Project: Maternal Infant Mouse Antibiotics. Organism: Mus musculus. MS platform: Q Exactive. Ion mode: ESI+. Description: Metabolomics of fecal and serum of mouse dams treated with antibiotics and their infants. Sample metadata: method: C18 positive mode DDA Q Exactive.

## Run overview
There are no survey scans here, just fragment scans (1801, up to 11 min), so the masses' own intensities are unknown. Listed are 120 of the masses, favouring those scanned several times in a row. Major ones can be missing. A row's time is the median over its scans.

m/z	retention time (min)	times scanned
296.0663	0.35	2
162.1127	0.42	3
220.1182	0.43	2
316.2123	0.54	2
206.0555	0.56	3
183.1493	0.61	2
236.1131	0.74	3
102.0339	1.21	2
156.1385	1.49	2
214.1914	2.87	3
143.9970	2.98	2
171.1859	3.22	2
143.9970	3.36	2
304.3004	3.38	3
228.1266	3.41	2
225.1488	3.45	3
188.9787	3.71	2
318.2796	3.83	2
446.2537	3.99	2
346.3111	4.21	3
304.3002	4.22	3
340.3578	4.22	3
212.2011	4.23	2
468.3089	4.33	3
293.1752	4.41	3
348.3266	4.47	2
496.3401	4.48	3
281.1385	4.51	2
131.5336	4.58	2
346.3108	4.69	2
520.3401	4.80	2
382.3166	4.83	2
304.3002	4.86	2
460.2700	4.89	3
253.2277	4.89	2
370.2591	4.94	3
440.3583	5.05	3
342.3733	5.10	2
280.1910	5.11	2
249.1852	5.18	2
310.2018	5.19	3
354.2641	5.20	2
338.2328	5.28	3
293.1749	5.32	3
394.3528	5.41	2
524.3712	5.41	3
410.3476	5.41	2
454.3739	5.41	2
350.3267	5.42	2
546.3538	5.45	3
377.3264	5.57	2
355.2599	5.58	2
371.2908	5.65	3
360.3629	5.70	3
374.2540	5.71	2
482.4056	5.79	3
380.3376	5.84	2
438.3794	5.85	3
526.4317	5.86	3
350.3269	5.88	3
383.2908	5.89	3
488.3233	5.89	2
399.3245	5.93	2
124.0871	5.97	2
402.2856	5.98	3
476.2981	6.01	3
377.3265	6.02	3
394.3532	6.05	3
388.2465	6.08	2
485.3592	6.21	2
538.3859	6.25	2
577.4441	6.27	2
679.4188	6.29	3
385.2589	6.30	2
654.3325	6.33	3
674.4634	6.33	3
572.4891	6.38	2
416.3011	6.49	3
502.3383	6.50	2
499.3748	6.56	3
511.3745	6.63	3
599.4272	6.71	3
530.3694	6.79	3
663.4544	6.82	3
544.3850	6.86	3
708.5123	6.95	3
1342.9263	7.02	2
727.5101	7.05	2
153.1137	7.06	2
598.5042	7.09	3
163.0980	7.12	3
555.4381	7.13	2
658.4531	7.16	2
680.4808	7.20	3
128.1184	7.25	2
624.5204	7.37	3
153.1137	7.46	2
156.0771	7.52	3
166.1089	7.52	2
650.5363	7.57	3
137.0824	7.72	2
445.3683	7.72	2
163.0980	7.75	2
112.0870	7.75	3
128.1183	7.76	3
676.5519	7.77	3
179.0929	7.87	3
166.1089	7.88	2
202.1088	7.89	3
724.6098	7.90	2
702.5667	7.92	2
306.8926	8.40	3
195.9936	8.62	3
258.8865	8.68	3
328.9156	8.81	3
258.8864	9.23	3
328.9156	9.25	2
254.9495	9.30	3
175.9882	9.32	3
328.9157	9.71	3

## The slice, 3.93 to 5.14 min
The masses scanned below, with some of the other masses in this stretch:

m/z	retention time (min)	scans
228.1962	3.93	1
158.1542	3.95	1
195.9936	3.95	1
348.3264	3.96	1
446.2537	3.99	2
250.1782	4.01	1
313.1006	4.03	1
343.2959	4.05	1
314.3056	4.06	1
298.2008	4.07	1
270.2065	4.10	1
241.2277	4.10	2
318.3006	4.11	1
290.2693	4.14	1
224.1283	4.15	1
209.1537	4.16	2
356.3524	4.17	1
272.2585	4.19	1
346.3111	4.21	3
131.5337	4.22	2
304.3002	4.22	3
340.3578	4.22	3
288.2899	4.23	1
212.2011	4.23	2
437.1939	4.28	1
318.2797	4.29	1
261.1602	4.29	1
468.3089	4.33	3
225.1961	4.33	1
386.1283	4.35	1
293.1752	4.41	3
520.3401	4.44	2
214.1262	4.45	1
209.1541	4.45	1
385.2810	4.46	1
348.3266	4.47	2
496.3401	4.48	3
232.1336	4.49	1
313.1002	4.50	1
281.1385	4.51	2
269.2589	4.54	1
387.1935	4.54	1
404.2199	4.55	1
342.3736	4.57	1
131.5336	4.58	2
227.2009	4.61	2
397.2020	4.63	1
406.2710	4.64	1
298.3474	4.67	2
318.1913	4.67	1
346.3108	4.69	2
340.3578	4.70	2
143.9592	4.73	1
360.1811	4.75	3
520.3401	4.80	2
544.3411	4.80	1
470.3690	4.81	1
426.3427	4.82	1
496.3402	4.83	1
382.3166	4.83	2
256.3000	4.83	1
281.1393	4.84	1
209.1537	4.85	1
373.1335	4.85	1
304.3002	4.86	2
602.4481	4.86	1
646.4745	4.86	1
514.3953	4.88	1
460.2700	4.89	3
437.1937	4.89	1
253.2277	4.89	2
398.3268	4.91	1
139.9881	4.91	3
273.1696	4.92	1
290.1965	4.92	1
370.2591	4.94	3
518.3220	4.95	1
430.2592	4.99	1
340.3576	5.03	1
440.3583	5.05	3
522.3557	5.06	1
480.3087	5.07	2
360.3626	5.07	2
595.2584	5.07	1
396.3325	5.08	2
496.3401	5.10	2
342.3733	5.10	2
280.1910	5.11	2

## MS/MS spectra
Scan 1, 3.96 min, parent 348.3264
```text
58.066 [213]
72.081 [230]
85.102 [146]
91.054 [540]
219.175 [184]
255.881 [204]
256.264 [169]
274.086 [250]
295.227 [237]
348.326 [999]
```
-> Ion formula C23H42NO+; adduct and structure open. (p = 0.94).
Peak assignments: 58.066: C3H8N+; 72.081: C4H10N+; 85.102: C6H13+; 91.054: C7H7+; 219.175: C15H23O+ (loss of C8H19N); 256.264: C16H34NO+ (loss of C7H8); 348.326: C23H42NO+ precursor

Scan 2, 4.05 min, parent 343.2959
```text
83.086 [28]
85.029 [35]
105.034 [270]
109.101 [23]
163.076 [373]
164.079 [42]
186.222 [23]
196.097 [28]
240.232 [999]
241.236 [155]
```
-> Ion formula C19H39N2O3+; adduct and structure open. (p = 1.00). Class: Carboxylic acids and derivatives.
Peak assignments: 105.034: C7H5O+; 163.076: C10H11O2+; 240.232: C15H30NO+ (loss of C4H9NO2)

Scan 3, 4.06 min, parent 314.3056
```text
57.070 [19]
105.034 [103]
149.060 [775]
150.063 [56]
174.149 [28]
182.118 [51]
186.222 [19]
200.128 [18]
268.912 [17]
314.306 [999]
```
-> C19H40NO2+; most likely C19H40NO2 as [M]+. No structure assigned.

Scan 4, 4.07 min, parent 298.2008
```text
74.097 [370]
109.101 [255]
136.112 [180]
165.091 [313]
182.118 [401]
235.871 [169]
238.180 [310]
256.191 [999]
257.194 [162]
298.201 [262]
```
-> Ion formula C16H28NO4+; adduct and structure open. (p = 0.99).
Peak assignments: 74.097: C4H12N+; 109.101: C8H13+ (loss of C8H15NO4); 136.112: C9H14N+ (loss of C7H14O4); 165.091: C10H13O2+ (loss of C6H15NO2); 182.118: C10H16NO2+ (loss of C6H12O2); 238.180: C14H24NO2+ (loss of C2H4O2); 256.191: C14H26NO3+ (loss of C2H2O); 298.201: C16H28NO4+ precursor

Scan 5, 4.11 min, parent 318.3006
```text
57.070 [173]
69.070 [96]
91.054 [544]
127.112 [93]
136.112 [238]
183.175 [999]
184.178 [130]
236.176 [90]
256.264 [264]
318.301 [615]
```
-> Ion formula probably C18H40NO3+. (p = 0.84).
Peak assignments: 57.070: C4H9+; 69.070: C5H9+; 91.054: C7H7+; 127.112: C8H15O+; 136.112: C9H14N+; 256.264: C16H34NO+ (loss of C2H6O2); 318.301: C18H40NO3+ precursor

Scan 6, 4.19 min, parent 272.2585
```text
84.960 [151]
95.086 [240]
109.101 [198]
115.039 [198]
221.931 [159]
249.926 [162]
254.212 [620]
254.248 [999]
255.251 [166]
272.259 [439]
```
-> Ion formula C16H34NO2+; adduct and structure open. (p = 0.98).
Peak assignments: 95.086: C7H11+; 109.101: C8H13+; 254.248: C16H32NO+ (loss of H2O); 272.259: C16H34NO2+ precursor

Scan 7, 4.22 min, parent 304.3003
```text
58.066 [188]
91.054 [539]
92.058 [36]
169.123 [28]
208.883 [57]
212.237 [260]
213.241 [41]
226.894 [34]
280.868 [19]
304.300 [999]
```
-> [M]+ of C21H38N: Benzododecinium, CCCCCCCCCCCC[N+](C)(C)Cc1ccccc1, or an isomer much like it. (p = 0.95). Class: Benzene and substituted derivatives.
Peak assignments: 58.066: C3H8N+; 91.054: C7H7+; 212.237: C14H30N+ (loss of C7H8); 304.300: C21H38N+ precursor

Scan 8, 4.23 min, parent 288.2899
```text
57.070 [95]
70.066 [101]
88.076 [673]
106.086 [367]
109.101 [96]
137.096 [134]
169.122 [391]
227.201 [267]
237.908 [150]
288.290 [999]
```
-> Ion formula C17H38NO2+; adduct and structure open. (p = 0.99).
Peak assignments: 57.070: C4H9+; 109.101: C8H13+; 288.290: C17H38NO2+ precursor

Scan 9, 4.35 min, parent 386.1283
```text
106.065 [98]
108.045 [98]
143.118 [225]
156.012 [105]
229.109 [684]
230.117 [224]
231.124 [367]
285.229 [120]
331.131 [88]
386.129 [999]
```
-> C18H20N5O3S+; most likely C18H19N5O3S as [M+H]+. No structure assigned. (p = 0.92).
Peak assignments: 106.065: C7H8N+; 108.045: C6H6NO+; 156.012: C6H6NO2S+; 229.109: C12H13N4O+ (loss of C6H7NO2S); 231.124: C12H15N4O+ (loss of C6H5NO2S); 386.129: C18H20N5O3S+ precursor

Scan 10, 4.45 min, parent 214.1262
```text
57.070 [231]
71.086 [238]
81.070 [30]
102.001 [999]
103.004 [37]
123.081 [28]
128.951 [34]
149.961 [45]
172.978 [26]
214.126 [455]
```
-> C11H19NOS, seen as [M+H]+; assigned to Octhilinone, CCCCCCCCn1sccc1=O. (p = 0.93).
Possible structures for C11H19NOS [M+H]+ (probability): Octhilinone, CCCCCCCCn1sccc1=O (93%); something else (7%)
Peak assignments: 57.070: C4H9+ (piece *CCCC); 71.086: C5H11+ (piece *CCCCC); 102.001: C3H4NOS+ (loss of C8H16); 214.126: C11H20NOS+ precursor

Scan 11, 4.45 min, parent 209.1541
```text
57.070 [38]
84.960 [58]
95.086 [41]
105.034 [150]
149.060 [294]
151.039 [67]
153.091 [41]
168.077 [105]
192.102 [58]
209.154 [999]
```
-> Ion formula probably C13H21O2+. A better scan would help confirm this.

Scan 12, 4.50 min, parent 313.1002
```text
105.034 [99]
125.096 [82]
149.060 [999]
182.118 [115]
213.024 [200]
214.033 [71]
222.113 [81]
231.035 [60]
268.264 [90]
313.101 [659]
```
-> Formula candidates: C17H17N2O2S+ 0.22. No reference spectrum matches.

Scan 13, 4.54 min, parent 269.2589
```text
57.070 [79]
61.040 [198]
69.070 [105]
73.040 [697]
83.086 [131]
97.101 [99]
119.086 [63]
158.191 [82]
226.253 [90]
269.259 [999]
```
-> C16H33N2O+; most likely C16H32N2O as [M+H]+. No structure assigned. (p = 0.79).
Peak assignments: 57.070: C4H9+; 69.070: C5H9+; 73.040: C2H5N2O+ (loss of C14H28); 83.086: C6H11+ (loss of C10H22N2O); 97.101: C7H13+ (loss of C9H20N2O); 119.086: C9H11+; 158.191: C10H24N+ (loss of C6H9NO); 226.253: C15H32N+ (loss of HNCO); 269.259: C16H33N2O+ precursor

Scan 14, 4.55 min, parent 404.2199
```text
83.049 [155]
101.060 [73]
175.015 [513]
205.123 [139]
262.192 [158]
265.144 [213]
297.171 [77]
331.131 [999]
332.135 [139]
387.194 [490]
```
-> Likely metal adduct ion. (p = 0.57)

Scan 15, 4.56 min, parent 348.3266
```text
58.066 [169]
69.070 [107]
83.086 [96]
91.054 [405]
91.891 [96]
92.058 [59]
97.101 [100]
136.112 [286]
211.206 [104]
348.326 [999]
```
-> Ion formula C23H42NO+; adduct and structure open. (p = 1.00). Class: Benzene and substituted derivatives.
Peak assignments: 58.066: C3H8N+; 69.070: C5H9+; 83.086: C6H11+; 91.054: C7H7+; 97.101: C7H13+; 136.112: C9H14N+; 211.206: C14H27O+ (loss of C9H15N); 348.326: C23H42NO+ precursor

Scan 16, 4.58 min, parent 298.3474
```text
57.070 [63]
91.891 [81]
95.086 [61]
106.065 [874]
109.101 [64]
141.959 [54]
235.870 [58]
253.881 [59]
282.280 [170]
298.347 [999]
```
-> Ion formula probably C20H44N+.

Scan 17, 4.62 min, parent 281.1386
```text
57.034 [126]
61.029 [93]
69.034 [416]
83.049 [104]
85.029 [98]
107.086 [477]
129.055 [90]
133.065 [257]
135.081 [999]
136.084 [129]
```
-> Ion formula C15H21O5+; adduct and structure open. (p = 0.99).
Peak assignments: 57.034: C3H5O+; 61.029: C2H5O2+; 69.034: C4H5O+; 83.049: C5H7O+ (loss of C10H14O4); 85.029: C4H5O2+ (loss of C11H16O3); 107.086: C8H11+ (loss of C7H10O5); 129.055: C6H9O3+ (loss of C9H12O2); 133.065: C9H9O+ (loss of C6H12O4); 135.081: C9H11O+ (loss of C6H10O4)

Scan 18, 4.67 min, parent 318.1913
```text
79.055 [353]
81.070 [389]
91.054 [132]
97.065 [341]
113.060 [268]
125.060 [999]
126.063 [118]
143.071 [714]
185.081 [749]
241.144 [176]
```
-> C15H28NO6+; most likely C15H24O6 as [M+NH4]+. No structure assigned. (p = 0.96).
Peak assignments: 79.055: C6H7+; 81.070: C6H9+; 91.054: C7H7+; 97.065: C6H9O+; 113.060: C6H9O2+; 125.060: C7H9O2+ (loss of C8H19NO4); 143.071: C7H11O3+ (loss of C8H17NO3); 185.081: C9H13O4+ (loss of C6H15NO2); 241.144: C13H21O4+ (loss of C2H7NO2)

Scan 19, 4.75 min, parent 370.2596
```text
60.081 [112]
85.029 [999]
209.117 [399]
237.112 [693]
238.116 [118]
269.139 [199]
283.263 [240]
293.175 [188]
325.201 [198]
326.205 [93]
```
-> CAR 13:2;O, C20H35NO5, [M+H]+; acylcarnitine by its class-specific fragments.
Peak assignments: 60.081: C3H10N+; 85.029: C4H5O2+; 209.117: C12H17O3+ (loss of C8H19NO2); 269.139: C14H21O5+ (loss of C6H15N); 283.263: C18H35O2+ (loss of C2HNO3); 293.175: C17H25O4+; 325.201: C18H29O5+ (loss of C2H7N)

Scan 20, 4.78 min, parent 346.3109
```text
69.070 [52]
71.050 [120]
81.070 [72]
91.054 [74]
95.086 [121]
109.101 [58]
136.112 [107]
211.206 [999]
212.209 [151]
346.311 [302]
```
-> Ion formula probably C23H40NO+. (p = 0.74).
Possible structures for C23H40NO [M]+ (probability): CCCCCCCCCCC(=O)CCC[N+](C)(C)Cc1ccccc1 (in silico) (22%); something else (78%)
Peak assignments: 69.070: C5H9+; 71.050: C4H7O+; 81.070: C6H9+; 91.054: C7H7+; 95.086: C7H11+; 109.101: C8H13+; 136.112: C9H14N+; 211.206: C14H27O+ (loss of C9H13N); 346.311: C23H40NO+ precursor

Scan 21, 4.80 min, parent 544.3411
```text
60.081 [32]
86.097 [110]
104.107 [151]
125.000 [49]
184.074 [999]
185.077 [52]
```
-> LPC 20:4, C28H50NO7P, [M+H]+; lysophosphatidylcholine by its class-specific fragments.
Peak assignments: 86.097: C5H12N+; 104.107: C5H14NO+; 125.000: C2H6O4P+; 184.074: C5H15NO4P+

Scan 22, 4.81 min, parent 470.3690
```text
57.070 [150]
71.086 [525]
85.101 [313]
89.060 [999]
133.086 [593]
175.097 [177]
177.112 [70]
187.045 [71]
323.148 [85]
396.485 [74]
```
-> Tentatively CCCCCCCCCOCCOCCOCCOCCOCCOCCOCCO or a related isomer (C23H48O8, [M+NH4]+). (p = 0.52). Class: Organooxygen compounds.
Possible structures for C23H48O8 [M+NH4]+ (probability): CCCCCCCCCOCCOCCOCCOCCOCCOCCOCCO (41%); CCC(C)CCCCCOCCOCCOCCOCCOCCOCCOCCO (in silico) (3%); CC(C)CCCCCCOCCOCCOCCOCCOCCOCCOCCO (in silico) (3%); something else (53%)
Peak assignments: 57.070: C4H9+; 71.086: C5H11+; 85.101: C6H13+; 89.060: C4H9O2+; 133.086: C6H13O3+; 175.097: C8H15O4+; 177.112: C8H17O4+; 187.045: C4H11O8+

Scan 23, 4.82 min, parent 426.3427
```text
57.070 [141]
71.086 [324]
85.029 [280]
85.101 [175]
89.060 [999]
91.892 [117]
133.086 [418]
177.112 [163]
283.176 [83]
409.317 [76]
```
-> Tentatively CCCCCCCCCOCCOCCOCCOCCOCCOCCO or a related isomer (C21H44O7, [M+NH4]+). (p = 0.51). Class: Organooxygen compounds.
Possible structures for C21H44O7 [M+NH4]+ (probability): CCCCCCCCCOCCOCCOCCOCCOCCOCCO (37%); CC(C)CCCCCCOCCOCCOCCOCCOCCOCCO (in silico) (4%); something else (59%)
Peak assignments: 57.070: C4H9+; 71.086: C5H11+; 85.029: C4H5O2+; 85.101: C6H13+; 89.060: C4H9O2+; 133.086: C6H13O3+; 177.112: C8H17O4+; 283.176: C12H27O7+ (loss of C9H21N); 409.317: C21H45O7+ (loss of NH3)

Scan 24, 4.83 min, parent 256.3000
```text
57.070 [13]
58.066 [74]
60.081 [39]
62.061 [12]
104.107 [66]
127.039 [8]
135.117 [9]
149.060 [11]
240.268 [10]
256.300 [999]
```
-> Ion formula C17H38N+; adduct and structure open. (p = 1.00).
Peak assignments: 57.070: C4H9+ (loss of C13H29N); 58.066: C3H8N+ (loss of C14H30); 60.081: C3H10N+ (loss of C14H28); 240.268: C16H34N+ (loss of CH4); 256.300: C17H38N+ precursor

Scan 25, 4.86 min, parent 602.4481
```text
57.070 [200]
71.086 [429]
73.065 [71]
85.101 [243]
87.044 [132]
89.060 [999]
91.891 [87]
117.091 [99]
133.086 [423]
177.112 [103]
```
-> Tentatively CCCCCCCCCOCCOCCOCCOCCOCCOCCOCCOCCOCCOCCO (C29H60O11, [M+NH4]+). (p = 0.59). Class: Organooxygen compounds.
Possible structures for C29H60O11 [M+NH4]+ (probability): CCCCCCCCCOCCOCCOCCOCCOCCOCCOCCOCCOCCOCCO (59%); something else (41%)
Peak assignments: 57.070: C4H9+; 71.086: C5H11+; 73.065: C4H9O+; 85.101: C6H13+; 87.044: C4H7O2+; 89.060: C4H9O2+; 117.091: C6H13O2+; 133.086: C6H13O3+; 177.112: C8H17O4+

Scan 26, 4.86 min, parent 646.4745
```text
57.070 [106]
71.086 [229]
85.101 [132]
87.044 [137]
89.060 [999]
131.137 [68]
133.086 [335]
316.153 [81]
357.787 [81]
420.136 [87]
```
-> C31H68NO12+; most likely C31H64O12 as [M+NH4]+. No structure assigned. (p = 0.94). Class: Organooxygen compounds.
Possible structures for C31H64O12 [M+NH4]+ (probability): CCCCCCCCCOCCOCCOCCOCCOCCOCCOCCOCCOCCOCCOCCO (45%); something else (55%)
Peak assignments: 57.070: C4H9+; 71.086: C5H11+; 85.101: C6H13+; 87.044: C4H7O2+; 89.060: C4H9O2+; 133.086: C6H13O3+

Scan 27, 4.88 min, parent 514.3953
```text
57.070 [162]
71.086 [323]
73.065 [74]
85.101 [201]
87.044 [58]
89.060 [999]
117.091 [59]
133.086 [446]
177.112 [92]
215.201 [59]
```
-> C25H56NO9+; most likely C25H52O9 as [M+NH4]+. No structure assigned. (p = 0.96). Class: Organooxygen compounds.
Possible structures for C25H52O9 [M+NH4]+ (probability): CCCCCCCCCOCCOCCOCCOCCOCCOCCOCCOCCO (46%); CC(C)CCCCCCOCCOCCOCCOCCOCCOCCOCCOCCO (in silico) (3%); something else (51%)
Peak assignments: 57.070: C4H9+; 71.086: C5H11+; 73.065: C4H9O+; 85.101: C6H13+; 87.044: C4H7O2+; 89.060: C4H9O2+; 117.091: C6H13O2+; 133.086: C6H13O3+; 177.112: C8H17O4+; 215.201: C13H27O2+

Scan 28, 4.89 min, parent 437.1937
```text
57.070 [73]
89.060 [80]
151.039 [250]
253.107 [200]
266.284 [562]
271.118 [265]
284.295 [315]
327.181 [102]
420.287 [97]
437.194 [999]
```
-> Ion formula probably C24H30NaO6+. A better scan would help confirm this.

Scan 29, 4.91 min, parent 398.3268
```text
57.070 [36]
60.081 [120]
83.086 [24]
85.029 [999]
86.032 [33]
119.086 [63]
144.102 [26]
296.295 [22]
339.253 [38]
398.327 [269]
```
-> Lipid: CAR 16:1 (C23H43NO4, [M+H]+).
Peak assignments: 60.081: C3H10N+; 85.029: C4H5O2+; 119.086: C9H11+; 398.327: C23H44NO4+ precursor

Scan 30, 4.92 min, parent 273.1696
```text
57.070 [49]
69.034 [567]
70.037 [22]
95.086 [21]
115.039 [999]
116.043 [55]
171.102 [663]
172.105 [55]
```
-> Tentatively dibutyl oxolane-2,5-dicarboxylate, CCCCOC(=O)C1CCC(C(=O)OCCCC)O1 (C14H24O5, [M+H]+). (p = 0.54).
Possible structures for C14H24O5 [M+H]+ (probability): dibutyl oxolane-2,5-dicarboxylate, CCCCOC(=O)C1CCC(C(=O)OCCCC)O1 (54%); bis(2-methylpropyl) oxolane-2,5-dicarboxylate, CC(C)COC(=O)C1CCC(C(=O)OCC(C)C)O1 (6%); something else (40%)
Peak assignments: 57.070: C4H9+; 69.034: C4H5O+; 115.039: C5H7O3+ (loss of C9H18O2); 171.102: C9H15O3+ (loss of C5H10O2)

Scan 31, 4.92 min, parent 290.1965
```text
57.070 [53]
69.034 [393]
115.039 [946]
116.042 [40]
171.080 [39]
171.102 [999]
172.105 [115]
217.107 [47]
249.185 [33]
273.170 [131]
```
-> Comes out with scan 30, and the two masses fit one molecule, C14H24O5, as [M+H]+ there and [M+NH4]+ here. That would make the ion C14H28NO5+.
Peak assignments: 57.070: C4H9+; 69.034: C4H5O+; 115.039: C5H7O3+ (loss of C9H21NO2); 171.102: C9H15O3+ (loss of C5H13NO2); 217.107: C10H17O5+ (loss of C4H11N); 273.170: C14H25O5+ (loss of NH3)

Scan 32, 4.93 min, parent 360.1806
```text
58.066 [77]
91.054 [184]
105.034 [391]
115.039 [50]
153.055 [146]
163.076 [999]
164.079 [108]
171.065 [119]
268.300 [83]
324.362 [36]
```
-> Tentatively Di(propylene glycol) dibenzoate, CC(COCC(C)OC(=O)c1ccccc1)OC(=O)c1ccccc1 (C20H22O5, [M+NH4]+). (p = 0.60). Class: Benzene and substituted derivatives.
Possible structures for C20H22O5 [M+NH4]+ (probability): Di(propylene glycol) dibenzoate, CC(COCC(C)OC(=O)c1ccccc1)OC(=O)c1ccccc1 (60%); 2-(2-benzoyloxypropoxy)propyl benzoate, CC(COC(=O)c1ccccc1)OCC(C)OC(=O)c1ccccc1 (14%); 2-(1-benzoyloxypropan-2-yloxy)propyl benzoate, CC(COC(=O)c1ccccc1)OC(C)COC(=O)c1ccccc1 (6%); 3-(3-benzoyloxypropoxy)propyl benzoate, O=C(OCCCOCCCOC(=O)c1ccccc1)c1ccccc1 (4%); something else (16%)
Peak assignments: 91.054: C7H7+; 105.034: C7H5O+; 115.039: C5H7O3+; 153.055: C8H9O3+; 163.076: C10H11O2+ (loss of C10H15NO3); 171.065: C8H11O4+ (loss of C12H15NO)

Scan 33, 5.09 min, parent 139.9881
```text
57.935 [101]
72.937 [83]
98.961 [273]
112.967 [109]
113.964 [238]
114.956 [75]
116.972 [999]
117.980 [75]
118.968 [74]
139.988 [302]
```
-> Likely inorganic or metal-containing ion. (p = 0.80)

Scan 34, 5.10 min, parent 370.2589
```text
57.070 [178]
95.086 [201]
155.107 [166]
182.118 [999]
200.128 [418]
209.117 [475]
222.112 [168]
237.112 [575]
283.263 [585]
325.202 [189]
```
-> Ion formula probably C20H36NO5+. (p = 0.76).
Peak assignments: 57.070: C4H9+; 95.086: C7H11+; 155.107: C9H15O2+; 182.118: C10H16NO2+ (loss of C10H20O3); 200.128: C10H18NO3+ (loss of C10H18O2); 209.117: C12H17O3+ (loss of C8H19NO2); 283.263: C18H35O2+ (loss of C2HNO3); 325.202: C18H29O5+ (loss of C2H7N)

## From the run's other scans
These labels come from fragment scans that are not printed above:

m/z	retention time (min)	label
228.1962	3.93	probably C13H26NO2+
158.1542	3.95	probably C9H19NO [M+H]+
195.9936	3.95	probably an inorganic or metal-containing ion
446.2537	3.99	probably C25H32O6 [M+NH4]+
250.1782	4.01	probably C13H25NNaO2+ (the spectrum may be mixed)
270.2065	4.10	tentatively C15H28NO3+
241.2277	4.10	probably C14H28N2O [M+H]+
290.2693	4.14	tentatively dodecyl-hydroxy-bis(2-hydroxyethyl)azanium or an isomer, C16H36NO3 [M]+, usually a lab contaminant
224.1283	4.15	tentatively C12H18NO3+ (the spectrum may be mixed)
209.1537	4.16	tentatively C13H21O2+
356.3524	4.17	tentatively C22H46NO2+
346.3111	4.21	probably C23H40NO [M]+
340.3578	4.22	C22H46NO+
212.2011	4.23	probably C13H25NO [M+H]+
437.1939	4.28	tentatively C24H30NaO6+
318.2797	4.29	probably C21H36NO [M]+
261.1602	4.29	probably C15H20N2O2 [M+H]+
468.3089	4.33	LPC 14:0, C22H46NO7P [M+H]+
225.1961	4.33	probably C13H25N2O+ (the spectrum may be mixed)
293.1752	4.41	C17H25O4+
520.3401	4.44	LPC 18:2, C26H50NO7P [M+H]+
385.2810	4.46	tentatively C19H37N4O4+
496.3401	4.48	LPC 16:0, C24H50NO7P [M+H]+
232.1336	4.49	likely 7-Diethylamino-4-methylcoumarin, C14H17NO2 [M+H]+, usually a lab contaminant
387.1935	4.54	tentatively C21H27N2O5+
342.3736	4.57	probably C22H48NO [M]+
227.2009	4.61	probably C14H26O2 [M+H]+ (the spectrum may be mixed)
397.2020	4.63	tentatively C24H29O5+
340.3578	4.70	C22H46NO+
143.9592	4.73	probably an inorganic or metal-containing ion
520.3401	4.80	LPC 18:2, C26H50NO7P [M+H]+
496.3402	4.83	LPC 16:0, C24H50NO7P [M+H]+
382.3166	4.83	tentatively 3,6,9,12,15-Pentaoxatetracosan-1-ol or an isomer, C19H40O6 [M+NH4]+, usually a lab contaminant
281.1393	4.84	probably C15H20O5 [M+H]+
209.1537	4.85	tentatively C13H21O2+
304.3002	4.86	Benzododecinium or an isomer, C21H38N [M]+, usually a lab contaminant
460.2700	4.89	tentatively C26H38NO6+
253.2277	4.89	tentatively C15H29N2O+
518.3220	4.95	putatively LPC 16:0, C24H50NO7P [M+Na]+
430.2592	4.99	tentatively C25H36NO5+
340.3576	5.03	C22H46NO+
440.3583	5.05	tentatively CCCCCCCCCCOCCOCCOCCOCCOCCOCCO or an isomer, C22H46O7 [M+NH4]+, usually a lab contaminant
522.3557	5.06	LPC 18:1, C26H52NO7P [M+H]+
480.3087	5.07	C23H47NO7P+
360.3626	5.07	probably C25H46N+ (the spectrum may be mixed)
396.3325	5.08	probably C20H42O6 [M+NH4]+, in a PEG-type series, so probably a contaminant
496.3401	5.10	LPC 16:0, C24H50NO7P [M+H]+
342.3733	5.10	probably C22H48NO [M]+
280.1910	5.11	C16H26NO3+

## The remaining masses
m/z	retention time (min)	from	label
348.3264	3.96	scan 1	C23H42NO+
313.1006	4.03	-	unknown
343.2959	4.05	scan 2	C19H39N2O3+
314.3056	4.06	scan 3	probably C19H40NO2 [M]+
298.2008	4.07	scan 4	C16H28NO4+
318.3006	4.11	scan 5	tentatively C18H40NO3+
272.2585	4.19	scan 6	C16H34NO2+
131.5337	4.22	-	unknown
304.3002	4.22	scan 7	Benzododecinium or an isomer, C21H38N [M]+, usually a lab contaminant
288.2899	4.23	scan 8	C17H38NO2+
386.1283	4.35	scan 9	probably C18H19N5O3S [M+H]+
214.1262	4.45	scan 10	Octhilinone, C11H19NOS [M+H]+, usually a lab contaminant
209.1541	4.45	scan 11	tentatively C13H21O2+
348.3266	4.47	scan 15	C23H42NO+
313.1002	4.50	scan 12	unknown
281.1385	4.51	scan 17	C15H21O5+
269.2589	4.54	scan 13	probably C16H32N2O [M+H]+
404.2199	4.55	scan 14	probably a metal adduct ion
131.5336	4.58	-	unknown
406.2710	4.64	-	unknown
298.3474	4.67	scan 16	tentatively C20H44N+
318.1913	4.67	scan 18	probably C15H24O6 [M+NH4]+
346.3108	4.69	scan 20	tentatively C23H40NO+
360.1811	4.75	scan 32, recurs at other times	tentatively Di(propylene glycol) dibenzoate, C20H22O5 [M+NH4]+, usually a lab contaminant (perhaps background, or a peak's tail)
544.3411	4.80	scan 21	LPC 20:4, C28H50NO7P [M+H]+
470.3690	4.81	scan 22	tentatively CCCCCCCCCOCCOCCOCCOCCOCCOCCOCCO or an isomer, C23H48O8 [M+NH4]+, usually a lab contaminant
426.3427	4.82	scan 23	tentatively CCCCCCCCCOCCOCCOCCOCCOCCOCCO or an isomer, C21H44O7 [M+NH4]+, usually a lab contaminant
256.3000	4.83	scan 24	C17H38N+
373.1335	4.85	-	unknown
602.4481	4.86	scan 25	tentatively CCCCCCCCCOCCOCCOCCOCCOCCOCCOCCOCCOCCOCCO, C29H60O11 [M+NH4]+, usually a lab contaminant
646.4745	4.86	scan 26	probably C31H64O12 [M+NH4]+
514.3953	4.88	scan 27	probably C25H52O9 [M+NH4]+
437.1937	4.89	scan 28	tentatively C24H30NaO6+
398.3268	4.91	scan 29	CAR 16:1, C23H43NO4 [M+H]+
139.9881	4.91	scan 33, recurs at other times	probably an inorganic or metal-containing ion (perhaps background, or a peak's tail)
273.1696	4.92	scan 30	tentatively dibutyl oxolane-2,5-dicarboxylate, C14H24O5 [M+H]+
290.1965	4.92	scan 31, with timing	probably [M+NH4]+ of the molecule that gives 273.1696 (tentatively dibutyl oxolane-2,5-dicarboxylate)
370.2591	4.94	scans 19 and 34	CAR 13:2;O, C20H35NO5 [M+H]+
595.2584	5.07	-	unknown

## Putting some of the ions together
- At 4.92 min, 2 masses probably come from one molecule, tentatively dibutyl oxolane-2,5-dicarboxylate (C14H24O5): 273.1696 [M+H]+ and 290.1965 [M+NH4]+.